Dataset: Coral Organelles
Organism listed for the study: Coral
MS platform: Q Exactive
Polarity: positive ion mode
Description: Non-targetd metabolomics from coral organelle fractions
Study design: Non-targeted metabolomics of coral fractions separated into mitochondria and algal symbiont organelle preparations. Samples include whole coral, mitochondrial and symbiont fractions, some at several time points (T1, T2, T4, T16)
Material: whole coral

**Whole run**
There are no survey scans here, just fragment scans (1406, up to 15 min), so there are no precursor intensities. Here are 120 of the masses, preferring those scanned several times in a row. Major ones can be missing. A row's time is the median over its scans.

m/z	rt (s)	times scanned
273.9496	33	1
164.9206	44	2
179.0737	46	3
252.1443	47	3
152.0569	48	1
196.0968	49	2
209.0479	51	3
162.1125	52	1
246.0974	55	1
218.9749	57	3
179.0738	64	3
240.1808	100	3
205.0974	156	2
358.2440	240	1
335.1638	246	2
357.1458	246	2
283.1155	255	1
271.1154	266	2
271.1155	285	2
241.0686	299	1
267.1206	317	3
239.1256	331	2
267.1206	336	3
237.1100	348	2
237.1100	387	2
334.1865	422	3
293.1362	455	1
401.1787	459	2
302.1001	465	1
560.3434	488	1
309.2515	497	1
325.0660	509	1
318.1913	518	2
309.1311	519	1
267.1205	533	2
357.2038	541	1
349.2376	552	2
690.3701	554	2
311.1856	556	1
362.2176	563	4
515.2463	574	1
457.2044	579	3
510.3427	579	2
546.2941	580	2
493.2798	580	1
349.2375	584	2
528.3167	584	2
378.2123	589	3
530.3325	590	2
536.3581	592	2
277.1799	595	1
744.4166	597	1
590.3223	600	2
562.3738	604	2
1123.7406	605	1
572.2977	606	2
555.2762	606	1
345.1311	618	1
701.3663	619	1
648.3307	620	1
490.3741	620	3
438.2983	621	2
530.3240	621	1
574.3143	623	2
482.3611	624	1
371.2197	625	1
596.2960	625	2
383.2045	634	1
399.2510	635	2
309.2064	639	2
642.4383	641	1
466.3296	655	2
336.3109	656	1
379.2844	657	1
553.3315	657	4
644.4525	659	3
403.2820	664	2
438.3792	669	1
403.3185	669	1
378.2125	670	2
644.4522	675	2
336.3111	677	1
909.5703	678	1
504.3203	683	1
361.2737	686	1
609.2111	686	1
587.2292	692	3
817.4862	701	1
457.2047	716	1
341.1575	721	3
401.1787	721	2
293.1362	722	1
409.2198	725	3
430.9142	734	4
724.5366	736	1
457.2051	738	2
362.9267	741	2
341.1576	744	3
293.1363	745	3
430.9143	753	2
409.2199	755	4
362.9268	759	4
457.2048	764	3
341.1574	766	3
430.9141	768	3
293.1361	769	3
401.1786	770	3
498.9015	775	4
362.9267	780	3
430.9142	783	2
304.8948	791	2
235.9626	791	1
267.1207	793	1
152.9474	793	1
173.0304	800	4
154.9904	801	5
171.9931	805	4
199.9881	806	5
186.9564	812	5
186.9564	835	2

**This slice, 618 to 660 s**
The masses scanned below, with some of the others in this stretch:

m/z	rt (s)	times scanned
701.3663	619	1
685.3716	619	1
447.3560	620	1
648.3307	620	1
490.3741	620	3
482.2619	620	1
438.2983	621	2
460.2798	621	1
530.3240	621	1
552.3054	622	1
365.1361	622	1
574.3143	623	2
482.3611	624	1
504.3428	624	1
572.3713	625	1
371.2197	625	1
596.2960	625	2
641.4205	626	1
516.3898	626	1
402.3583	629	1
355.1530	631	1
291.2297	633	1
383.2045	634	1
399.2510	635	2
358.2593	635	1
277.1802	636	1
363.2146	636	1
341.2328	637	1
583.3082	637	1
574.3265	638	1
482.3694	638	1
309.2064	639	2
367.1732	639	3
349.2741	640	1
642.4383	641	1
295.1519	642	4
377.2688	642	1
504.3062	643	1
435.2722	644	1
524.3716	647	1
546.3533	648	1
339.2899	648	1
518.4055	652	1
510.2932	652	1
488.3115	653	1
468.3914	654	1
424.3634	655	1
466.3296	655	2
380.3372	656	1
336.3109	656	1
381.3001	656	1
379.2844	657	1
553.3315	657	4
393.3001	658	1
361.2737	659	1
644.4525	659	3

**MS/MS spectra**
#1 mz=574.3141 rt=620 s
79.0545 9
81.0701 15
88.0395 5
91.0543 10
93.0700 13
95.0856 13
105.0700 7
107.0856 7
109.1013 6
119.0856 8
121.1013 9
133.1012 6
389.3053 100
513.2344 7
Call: The ion is C28H49NO9P+. Class: Glycerophospholipids.
Annotated peaks: m/z 79.0545 C6H7+; m/z 81.0701 C6H9+; m/z 88.0395 C3H6NO2+; m/z 91.0543 C7H7+; m/z 93.0700 C7H9+; m/z 95.0856 C7H11+; m/z 105.0700 C8H9+; m/z 107.0856 C8H11+; m/z 109.1013 C8H13+; m/z 119.0856 C9H11+; m/z 121.1013 C9H13+; m/z 133.1012 C10H13+; m/z 389.3053 C25H41O3+

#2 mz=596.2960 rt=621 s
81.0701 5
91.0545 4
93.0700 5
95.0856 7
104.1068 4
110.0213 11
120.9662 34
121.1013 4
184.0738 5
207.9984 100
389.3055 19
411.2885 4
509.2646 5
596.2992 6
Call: A weak lead: LPS 22:4, C28H48NO9P, [M+Na]+.
Annotated peaks: m/z 81.0701 C6H9+; m/z 91.0545 C7H7+; m/z 93.0700 C7H9+; m/z 95.0856 C7H11+; m/z 104.1068 C5H14NO+; m/z 110.0213 C3H5NNaO2+; m/z 121.1013 C9H13+; m/z 207.9984 C3H8NNaO6P+; m/z 389.3055 C25H41O3+; m/z 509.2646 C25H43NaO7P+; m/z 596.2992 C28H48NNaO9P+ (precursor)

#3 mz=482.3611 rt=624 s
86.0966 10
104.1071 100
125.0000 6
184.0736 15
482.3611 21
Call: Probably LPC O-16:0, C24H52NO6P, as [M+H]+.
Annotated peaks: m/z 86.0966 C5H12N+; m/z 104.1071 C5H14NO+; m/z 125.0000 C2H6O4P+; m/z 184.0736 C5H15NO4P+; m/z 482.3611 C24H53NO6P+ (precursor)

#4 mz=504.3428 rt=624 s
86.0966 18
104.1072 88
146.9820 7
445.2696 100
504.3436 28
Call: Comes out with scan 3, and together they fit one molecule, C24H52NO6P, as [M+H]+ there and [M+Na]+ here. A weak lead: LPC O-16:0, C24H52NO6P, [M+Na]+.
Annotated peaks: m/z 86.0966 C5H12N+; m/z 104.1072 C5H14NO+; m/z 146.9820 C2H5NaO4P+; m/z 445.2696 C21H43NaO6P+; m/z 504.3436 C24H52NNaO6P+ (precursor)

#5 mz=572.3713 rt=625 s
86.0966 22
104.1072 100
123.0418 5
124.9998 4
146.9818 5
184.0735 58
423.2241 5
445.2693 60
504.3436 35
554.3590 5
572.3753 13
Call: A weak lead: LPC 22:4, C30H54NO7P, [M+H]+. This ion alone may not settle the call.
Annotated peaks: m/z 86.0966 C5H12N+; m/z 104.1072 C5H14NO+; m/z 124.9998 C2H6O4P+; m/z 184.0735 C5H15NO4P+; m/z 504.3436 C26H51NO6P+; m/z 572.3753 C30H55NO7P+ (precursor)

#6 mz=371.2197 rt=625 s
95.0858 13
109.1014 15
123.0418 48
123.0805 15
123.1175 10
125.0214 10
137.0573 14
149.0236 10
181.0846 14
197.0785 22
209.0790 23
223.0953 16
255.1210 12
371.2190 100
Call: C21H32NaO4+; most likely C21H32O4 as [M+Na]+. No structure assigned.
Annotated peaks: m/z 95.0858 C7H11+; m/z 109.1014 C8H13+; m/z 123.1175 C9H15+; m/z 125.0214 C4H6NaO3+; m/z 137.0573 C6H10NaO2+; m/z 149.0236 C8H5O3+; m/z 181.0846 C8H14NaO3+; m/z 197.0785 C8H14NaO4+; m/z 209.0790 C9H14NaO4+; m/z 371.2190 C21H32NaO4+ (precursor)

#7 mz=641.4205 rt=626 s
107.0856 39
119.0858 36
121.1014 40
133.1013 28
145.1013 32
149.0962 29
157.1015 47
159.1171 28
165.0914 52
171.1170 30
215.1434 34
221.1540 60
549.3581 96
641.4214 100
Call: The ion is C42H57O5+. Class: Prenol lipids.
Candidates for C42H58O6 [M+H-H2O]+, with the chance of each: Fucoxanthin, CC(=O)OC1CC(C)(C)C(=C=CC(C)=CC=CC(C)=CC=CC=C(C)C=CC=C(C)C(=O)CC23OC2(C)CC(O)CC3(C)C)C(C)(O)C1 0.23; something else 0.77
Annotated peaks: m/z 107.0856 C8H11+; m/z 119.0858 C9H11+; m/z 121.1014 C9H13+; m/z 133.1013 C10H13+; m/z 145.1013 C11H13+; m/z 149.0962 C10H13O+; m/z 157.1015 C12H13+; m/z 159.1171 C12H15+; m/z 165.0914 C10H13O2+; m/z 171.1170 C13H15+; m/z 215.1434 C15H19O+; m/z 221.1540 C14H21O2+; m/z 549.3581 C35H49O5+; m/z 641.4214 C42H57O5+ (precursor)

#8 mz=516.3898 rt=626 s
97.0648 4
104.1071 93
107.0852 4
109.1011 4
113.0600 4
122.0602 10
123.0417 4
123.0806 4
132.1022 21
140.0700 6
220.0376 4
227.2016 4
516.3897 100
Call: Tentatively LDGCC 18:1, CCCCCCCCC=CCCCCCCCC(=O)OCC(O)COC(OCC[N+](C)(C)C)C(=O)[O-] or a related isomer (C28H53NO7, [M+H]+).
Annotated peaks: m/z 97.0648 C6H9O+; m/z 104.1071 C5H14NO+; m/z 107.0852 C8H11+; m/z 109.1011 C8H13+; m/z 113.0600 C6H9O2+; m/z 122.0602 C7H8NO+; m/z 132.1022 C6H14NO2+; m/z 140.0700 C7H10NO2+; m/z 227.2016 C14H27O2+; m/z 516.3897 C28H54NO7+ (precursor)

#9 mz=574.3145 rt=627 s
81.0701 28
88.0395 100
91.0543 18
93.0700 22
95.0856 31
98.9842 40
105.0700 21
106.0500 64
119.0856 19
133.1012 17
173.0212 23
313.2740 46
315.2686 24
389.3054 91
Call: Comes out with scan 2, and the two masses fit one molecule, C28H48NO9P, as [M+Na]+ there and [M+H]+ here. A weak lead: LPS 22:4, C28H48NO9P, [M+H]+.
Annotated peaks: m/z 81.0701 C6H9+; m/z 88.0395 C3H6NO2+; m/z 91.0543 C7H7+; m/z 93.0700 C7H9+; m/z 95.0856 C7H11+; m/z 98.9842 H4O4P+; m/z 105.0700 C8H9+; m/z 106.0500 C3H8NO3+; m/z 119.0856 C9H11+; m/z 133.1012 C10H13+; m/z 173.0212 C3H10O6P+; m/z 313.2740 C19H37O3+; m/z 315.2686 C22H35O+; m/z 389.3054 C25H41O3+

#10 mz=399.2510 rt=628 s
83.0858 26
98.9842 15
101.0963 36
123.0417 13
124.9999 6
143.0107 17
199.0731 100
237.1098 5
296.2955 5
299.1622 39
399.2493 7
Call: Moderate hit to Tri(butoxyethyl)phosphate, CCCCOCCOP(=O)(OCCOCCCC)OCCOCCCC; C18H39O7P as [M+H]+. The formula is firmer than the structure. Belongs to Organic phosphoric acids and derivatives.
Annotated peaks: m/z 83.0858 C6H11+; m/z 98.9842 H4O4P+; m/z 101.0963 C6H13O+; m/z 124.9999 C2H6O4P+; m/z 143.0107 C2H8O5P+; m/z 199.0731 C6H16O5P+; m/z 299.1622 C12H28O6P+; m/z 399.2493 C18H40O7P+ (precursor)

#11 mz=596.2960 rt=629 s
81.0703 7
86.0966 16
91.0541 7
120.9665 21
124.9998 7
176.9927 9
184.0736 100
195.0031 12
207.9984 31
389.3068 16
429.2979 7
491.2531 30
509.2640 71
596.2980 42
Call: The ion is C28H48NNaO9P+. Class: Glycerophospholipids.
Annotated peaks: m/z 81.0703 C6H9+; m/z 86.0966 C5H12N+; m/z 91.0541 C7H7+; m/z 176.9927 C3H7NaO5P+; m/z 195.0031 C3H9NaO6P+; m/z 207.9984 C3H8NNaO6P+; m/z 491.2531 C25H41NaO6P+; m/z 509.2640 C25H43NaO7P+; m/z 596.2980 C28H48NNaO9P+ (precursor)

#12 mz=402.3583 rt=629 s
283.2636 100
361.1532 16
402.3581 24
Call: Tentatively 2-hexadecanoyloxyethyl-bis(2-hydroxyethyl)-methylazanium, CCCCCCCCCCCCCCCC(=O)OCC[N+](C)(CCO)CCO or a related isomer (C23H48NO4, [M]+).
Annotated peaks: m/z 283.2636 C18H35O2+; m/z 402.3581 C23H48NO4+ (precursor)

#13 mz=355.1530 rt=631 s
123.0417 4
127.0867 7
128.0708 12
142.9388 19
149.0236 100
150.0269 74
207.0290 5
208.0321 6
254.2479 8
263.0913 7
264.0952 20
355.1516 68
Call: Fragments with one fitting formula: 128.0708 C6H10NO2+, 127.0867 C6H11N2O+. Formula: undetermined. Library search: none.

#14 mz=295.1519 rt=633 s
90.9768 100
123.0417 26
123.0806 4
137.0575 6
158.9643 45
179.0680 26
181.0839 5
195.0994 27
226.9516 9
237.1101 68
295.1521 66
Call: Best ion formula, uncertain: C14H24NaO5+.
Annotated peaks: m/z 137.0575 C6H10NaO2+; m/z 179.0680 C8H12NaO3+; m/z 181.0839 C8H14NaO3+; m/z 195.0994 C9H16NaO3+; m/z 237.1101 C11H18NaO4+; m/z 295.1521 C14H24NaO5+ (precursor)

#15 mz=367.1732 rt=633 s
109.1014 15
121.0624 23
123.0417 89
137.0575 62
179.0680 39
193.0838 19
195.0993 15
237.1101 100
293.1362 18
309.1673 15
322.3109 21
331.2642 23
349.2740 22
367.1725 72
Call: C17H28NaO7+; most likely C17H28O7 as [M+Na]+. No structure assigned.
Annotated peaks: m/z 109.1014 C8H13+; m/z 121.0624 C6H10NaO+; m/z 137.0575 C6H10NaO2+; m/z 179.0680 C8H12NaO3+; m/z 193.0838 C9H14NaO3+; m/z 195.0993 C9H16NaO3+; m/z 237.1101 C11H18NaO4+; m/z 293.1362 C14H22NaO5+; m/z 309.1673 C15H26NaO5+; m/z 367.1725 C17H28NaO7+ (precursor)

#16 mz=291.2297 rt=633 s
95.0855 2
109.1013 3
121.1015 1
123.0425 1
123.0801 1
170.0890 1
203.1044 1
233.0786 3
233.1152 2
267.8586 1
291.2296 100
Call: C17H32NaO2+; most likely C17H32O2 as [M+Na]+. No structure assigned. This ion alone may not settle the call.
Annotated peaks: m/z 95.0855 C7H11+; m/z 109.1013 C8H13+; m/z 121.1015 C9H13+; m/z 291.2296 C17H32NaO2+ (precursor)

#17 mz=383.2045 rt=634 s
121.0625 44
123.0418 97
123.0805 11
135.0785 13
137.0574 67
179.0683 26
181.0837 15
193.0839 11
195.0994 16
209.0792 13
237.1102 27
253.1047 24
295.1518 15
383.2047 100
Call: C18H32NaO7+; most likely C18H32O7 as [M+Na]+. No structure assigned.
Annotated peaks: m/z 121.0625 C6H10NaO+; m/z 135.0785 C7H12NaO+; m/z 137.0574 C6H10NaO2+; m/z 179.0683 C8H12NaO3+; m/z 181.0837 C8H14NaO3+; m/z 193.0839 C9H14NaO3+; m/z 195.0994 C9H16NaO3+; m/z 209.0792 C9H14NaO4+; m/z 237.1102 C11H18NaO4+; m/z 253.1047 C11H18NaO5+; m/z 295.1518 C14H24NaO5+; m/z 383.2047 C18H32NaO7+ (precursor)

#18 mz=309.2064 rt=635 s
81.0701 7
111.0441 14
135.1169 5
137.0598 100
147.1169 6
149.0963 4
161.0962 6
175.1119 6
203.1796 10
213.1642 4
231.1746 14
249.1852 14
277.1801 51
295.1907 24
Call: The ion is C18H29O4+.
Annotated peaks: m/z 81.0701 C6H9+; m/z 111.0441 C6H7O2+; m/z 135.1169 C10H15+; m/z 137.0598 C8H9O2+; m/z 147.1169 C11H15+; m/z 149.0963 C10H13O+; m/z 161.0962 C11H13O+; m/z 175.1119 C12H15O+; m/z 203.1796 C15H23+; m/z 213.1642 C16H21+; m/z 231.1746 C16H23O+; m/z 249.1852 C16H25O2+; m/z 277.1801 C17H25O3+; m/z 295.1907 C17H27O4+

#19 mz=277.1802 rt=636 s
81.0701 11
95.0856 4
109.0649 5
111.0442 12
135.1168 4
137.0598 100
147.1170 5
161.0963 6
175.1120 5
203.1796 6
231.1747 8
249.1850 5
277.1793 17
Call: The ion is C17H25O3+.
Annotated peaks: m/z 81.0701 C6H9+; m/z 95.0856 C7H11+; m/z 109.0649 C7H9O+; m/z 111.0442 C6H7O2+; m/z 135.1168 C10H15+; m/z 137.0598 C8H9O2+; m/z 147.1170 C11H15+; m/z 161.0963 C11H13O+; m/z 175.1120 C12H15O+; m/z 203.1796 C15H23+; m/z 231.1747 C16H23O+; m/z 249.1850 C16H25O2+; m/z 277.1793 C17H25O3+ (precursor)

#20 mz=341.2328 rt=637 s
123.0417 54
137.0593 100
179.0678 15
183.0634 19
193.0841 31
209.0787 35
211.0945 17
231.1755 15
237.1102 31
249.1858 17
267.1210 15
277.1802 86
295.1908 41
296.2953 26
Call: The ion is C19H33O5+. This ion alone may not settle the call.
Annotated peaks: m/z 137.0593 C8H9O2+; m/z 231.1755 C16H23O+; m/z 249.1858 C16H25O2+; m/z 277.1802 C17H25O3+; m/z 295.1908 C17H27O4+

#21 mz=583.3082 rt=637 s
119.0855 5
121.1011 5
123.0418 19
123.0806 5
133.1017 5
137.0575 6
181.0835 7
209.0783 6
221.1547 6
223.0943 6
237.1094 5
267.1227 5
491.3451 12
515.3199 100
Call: Fragments with one fitting formula: 133.1017 C10H13+, 121.1011 C9H13+, 119.0855 C9H11+. Formula: undetermined. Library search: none.

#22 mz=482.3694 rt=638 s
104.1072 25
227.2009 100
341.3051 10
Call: The ion is C24H52NO8+.
Annotated peaks: m/z 227.2009 C14H27O2+; m/z 341.3051 C21H41O3+

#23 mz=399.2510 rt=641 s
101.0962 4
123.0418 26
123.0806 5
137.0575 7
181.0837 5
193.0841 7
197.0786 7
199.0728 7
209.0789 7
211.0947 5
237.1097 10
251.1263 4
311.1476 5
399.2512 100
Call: The ion is C23H36NaO4+. This ion alone may not settle the call.
Annotated peaks: m/z 101.0962 C6H13O+; m/z 137.0575 C6H10NaO2+; m/z 181.0837 C8H14NaO3+; m/z 193.0841 C9H14NaO3+; m/z 197.0786 C8H14NaO4+; m/z 199.0728 C11H12NaO2+; m/z 209.0789 C9H14NaO4+; m/z 211.0947 C9H16NaO4+; m/z 237.1097 C11H18NaO4+; m/z 251.1263 C12H20NaO4+; m/z 399.2512 C23H36NaO4+ (precursor)

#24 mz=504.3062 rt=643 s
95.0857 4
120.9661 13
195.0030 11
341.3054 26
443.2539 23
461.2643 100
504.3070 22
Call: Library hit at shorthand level: LPE 18:0 | C23H48NO7P | [M+Na]+. Branching and the place of the chain on the backbone are not determined.
Annotated peaks: m/z 195.0030 C3H9NaO6P+; m/z 341.3054 C21H41O3+; m/z 443.2539 C21H41NaO6P+; m/z 461.2643 C21H43NaO7P+; m/z 504.3070 C23H48NNaO7P+ (precursor)

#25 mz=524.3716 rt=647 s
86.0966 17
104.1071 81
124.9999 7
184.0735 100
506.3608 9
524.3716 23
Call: Lipid: LPC 18:0 (C26H54NO7P, [M+H]+).
Annotated peaks: m/z 86.0966 C5H12N+; m/z 104.1071 C5H14NO+; m/z 124.9999 C2H6O4P+; m/z 184.0735 C5H15NO4P+; m/z 506.3608 C26H53NO6P+; m/z 524.3716 C26H55NO7P+ (precursor)

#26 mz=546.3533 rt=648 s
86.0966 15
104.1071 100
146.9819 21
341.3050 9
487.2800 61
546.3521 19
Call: Appears at about the same time as scan 25, and the two masses fit one molecule, C26H54NO7P, as [M+H]+ there and [M+Na]+ here. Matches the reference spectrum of LPC 18:0: C26H54NO7P, ion [M+Na]+. The spectrum gives chain length, not branching or attachment site.
Annotated peaks: m/z 86.0966 C5H12N+; m/z 104.1071 C5H14NO+; m/z 146.9819 C2H5NaO4P+; m/z 341.3050 C21H41O3+; m/z 487.2800 C23H45NaO7P+; m/z 546.3521 C26H54NNaO7P+ (precursor)

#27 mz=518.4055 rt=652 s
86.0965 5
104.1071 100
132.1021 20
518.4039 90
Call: The ion is C28H56NO7+.
Annotated peaks: m/z 86.0965 C5H12N+; m/z 104.1071 C5H14NO+; m/z 132.1021 C6H14NO2+; m/z 518.4039 C28H56NO7+ (precursor)

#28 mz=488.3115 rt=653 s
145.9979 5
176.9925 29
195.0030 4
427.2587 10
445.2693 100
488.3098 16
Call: Probably LPE O-18:1, C23H48NO6P, as [M+Na]+.
Annotated peaks: m/z 145.9979 C2H6NNaO3P+; m/z 176.9925 C3H7NaO5P+; m/z 195.0030 C3H9NaO6P+; m/z 427.2587 C21H41NaO5P+; m/z 445.2693 C21H43NaO6P+; m/z 488.3098 C23H48NNaO6P+ (precursor)

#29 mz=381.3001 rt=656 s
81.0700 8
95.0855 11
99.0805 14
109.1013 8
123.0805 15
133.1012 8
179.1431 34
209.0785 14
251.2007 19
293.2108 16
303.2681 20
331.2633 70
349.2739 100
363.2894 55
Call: The ion is C23H41O4+.
Annotated peaks: m/z 81.0700 C6H9+; m/z 95.0855 C7H11+; m/z 99.0805 C6H11O+; m/z 109.1013 C8H13+; m/z 133.1012 C10H13+; m/z 179.1431 C12H19O+; m/z 251.2007 C16H27O2+; m/z 293.2108 C18H29O3+; m/z 303.2681 C21H35O+; m/z 331.2633 C22H35O2+; m/z 349.2739 C22H37O3+; m/z 363.2894 C23H39O3+

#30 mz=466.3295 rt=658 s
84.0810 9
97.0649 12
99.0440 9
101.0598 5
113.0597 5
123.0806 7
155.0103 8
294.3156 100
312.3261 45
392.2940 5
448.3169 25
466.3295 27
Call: Elutes with scan 28, and the two masses fit one molecule, C23H48NO6P, as [M+Na]+ there and [M+H]+ here. That would make the ion C23H49NO6P+.
Annotated peaks: m/z 84.0810 C5H10N+; m/z 97.0649 C6H9O+; m/z 99.0440 C5H7O2+; m/z 101.0598 C5H9O2+; m/z 113.0597 C6H9O2+; m/z 155.0103 C3H8O5P+; m/z 294.3156 C20H40N+; m/z 312.3261 C20H42NO+; m/z 466.3295 C23H49NO6P+ (precursor)

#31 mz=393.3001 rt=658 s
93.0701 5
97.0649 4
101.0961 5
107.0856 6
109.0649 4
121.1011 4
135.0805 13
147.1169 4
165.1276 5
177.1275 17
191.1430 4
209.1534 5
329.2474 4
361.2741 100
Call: The ion is C24H41O4+.
Annotated peaks: m/z 93.0701 C7H9+; m/z 97.0649 C6H9O+; m/z 101.0961 C6H13O+; m/z 107.0856 C8H11+; m/z 109.0649 C7H9O+; m/z 121.1011 C9H13+; m/z 135.0805 C9H11O+; m/z 147.1169 C11H15+; m/z 165.1276 C11H17O+; m/z 177.1275 C12H17O+; m/z 191.1430 C13H19O+; m/z 209.1534 C13H21O2+; m/z 329.2474 C22H33O2+; m/z 361.2741 C23H37O3+

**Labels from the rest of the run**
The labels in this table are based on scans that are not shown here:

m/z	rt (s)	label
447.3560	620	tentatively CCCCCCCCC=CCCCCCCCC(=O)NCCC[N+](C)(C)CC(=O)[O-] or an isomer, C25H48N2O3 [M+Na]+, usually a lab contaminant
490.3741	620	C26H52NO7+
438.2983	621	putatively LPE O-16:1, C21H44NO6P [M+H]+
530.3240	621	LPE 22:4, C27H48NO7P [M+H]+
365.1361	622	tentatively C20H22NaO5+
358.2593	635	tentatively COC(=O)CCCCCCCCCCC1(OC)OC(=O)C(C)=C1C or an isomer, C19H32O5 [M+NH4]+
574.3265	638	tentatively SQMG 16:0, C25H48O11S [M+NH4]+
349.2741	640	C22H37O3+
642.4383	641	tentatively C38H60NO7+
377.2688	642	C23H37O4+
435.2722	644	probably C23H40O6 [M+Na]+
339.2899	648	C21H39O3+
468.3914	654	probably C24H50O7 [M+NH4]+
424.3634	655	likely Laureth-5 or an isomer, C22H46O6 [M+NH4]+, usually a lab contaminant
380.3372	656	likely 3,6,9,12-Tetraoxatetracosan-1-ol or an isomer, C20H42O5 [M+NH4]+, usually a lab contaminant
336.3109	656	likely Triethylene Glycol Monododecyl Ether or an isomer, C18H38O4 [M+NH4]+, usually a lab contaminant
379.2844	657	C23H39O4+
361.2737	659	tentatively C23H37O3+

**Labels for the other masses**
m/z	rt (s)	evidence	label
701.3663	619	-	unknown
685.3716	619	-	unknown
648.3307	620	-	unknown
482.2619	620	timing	probably [M+2Na-H]+ of the molecule that gives 438.2983 (putatively LPE O-16:1)
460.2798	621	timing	probably [M+Na]+ of the molecule that gives 438.2983 (putatively LPE O-16:1)
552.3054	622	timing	probably [M+Na]+ of the molecule that gives 530.3240 (LPE 22:4)
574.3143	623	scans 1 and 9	tentatively LPS 22:4, C28H48NO9P [M+H]+
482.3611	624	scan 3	likely LPC O-16:0, C24H52NO6P [M+H]+
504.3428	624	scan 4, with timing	probably [M+Na]+ of the molecule that gives 482.3611 (likely LPC O-16:0)
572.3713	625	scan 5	tentatively LPC 22:4, C30H54NO7P [M+H]+
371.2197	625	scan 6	probably C21H32O4 [M+Na]+
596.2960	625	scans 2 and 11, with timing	probably [M+Na]+ of the molecule that gives 574.3143 (tentatively LPS 22:4)
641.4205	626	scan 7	C42H57O5+
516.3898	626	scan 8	tentatively LDGCC 18:1 or an isomer, C28H53NO7 [M+H]+
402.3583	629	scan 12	tentatively 2-hexadecanoyloxyethyl-bis(2-hydroxyethyl)-methylazanium or an isomer, C23H48NO4 [M]+, usually a lab contaminant
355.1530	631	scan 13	unknown
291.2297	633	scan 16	probably C17H32O2 [M+Na]+
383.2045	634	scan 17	probably C18H32O7 [M+Na]+
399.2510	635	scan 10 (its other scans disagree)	tentatively Tri(butoxyethyl)phosphate or an isomer, C18H39O7P [M+H]+, usually a lab contaminant
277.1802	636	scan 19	C17H25O3+
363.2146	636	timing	probably [M+Na]+ of the molecule that gives 358.2593 (tentatively COC(=O)CCCCCCCCCCC1(OC)OC(=O)C(C)=C1C or an isomer)
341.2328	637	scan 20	probably C19H33O5+
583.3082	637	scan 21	unknown
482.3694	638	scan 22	C24H52NO8+
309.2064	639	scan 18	C18H29O4+
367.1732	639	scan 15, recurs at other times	probably C17H28O7 [M+Na]+ (perhaps background, or a peak's tail)
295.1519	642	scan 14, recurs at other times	tentatively C14H24NaO5+ (perhaps background, or a peak's tail)
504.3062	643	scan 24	putatively LPE 18:0, C23H48NO7P [M+Na]+
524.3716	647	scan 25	LPC 18:0, C26H54NO7P [M+H]+
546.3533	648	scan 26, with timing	probably [M+Na]+ of the molecule that gives 524.3716 (LPC 18:0)
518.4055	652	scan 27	C28H56NO7+
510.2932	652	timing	probably [M+2Na-H]+ of the molecule that gives 488.3115 (likely LPE O-18:1)
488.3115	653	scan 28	likely LPE O-18:1, C23H48NO6P [M+Na]+
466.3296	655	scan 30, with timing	probably [M+H]+ of the molecule that gives 488.3115 (likely LPE O-18:1)
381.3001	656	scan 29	C23H41O4+
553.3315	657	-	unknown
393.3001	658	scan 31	C24H41O4+
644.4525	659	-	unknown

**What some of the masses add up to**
- At 621 s, 3 masses probably come from one molecule, putatively LPE O-16:1 (C21H44NO6P): 438.2983 [M+H]+, 460.2798 [M+Na]+ and 482.2619 [M+2Na-H]+.
- At 621 s, 2 masses probably come from one molecule, LPE 22:4 (C27H48NO7P): 530.3240 [M+H]+ and 552.3054 [M+Na]+.
- At 623 s, 2 masses probably come from one molecule, tentatively LPS 22:4 (C28H48NO9P): 574.3143 [M+H]+ and 596.2960 [M+Na]+.
- At 624 s, 2 masses probably come from one molecule, likely LPC O-16:0 (C24H52NO6P): 482.3611 [M+H]+ and 504.3428 [M+Na]+.
- At 635 s, 2 masses probably come from one molecule, tentatively COC(=O)CCCCCCCCCCC1(OC)OC(=O)C(C)=C1C or an isomer (C19H32O5): 358.2593 [M+NH4]+ and 363.2146 [M+Na]+.
- At 647 s, 2 masses probably come from one molecule, LPC 18:0 (C26H54NO7P): 524.3716 [M+H]+ and 546.3533 [M+Na]+.
- At 653 s, 3 masses probably come from one molecule, likely LPE O-18:1 (C23H48NO6P): 488.3115 [M+Na]+, 466.3296 [M+H]+ and 510.2932 [M+2Na-H]+.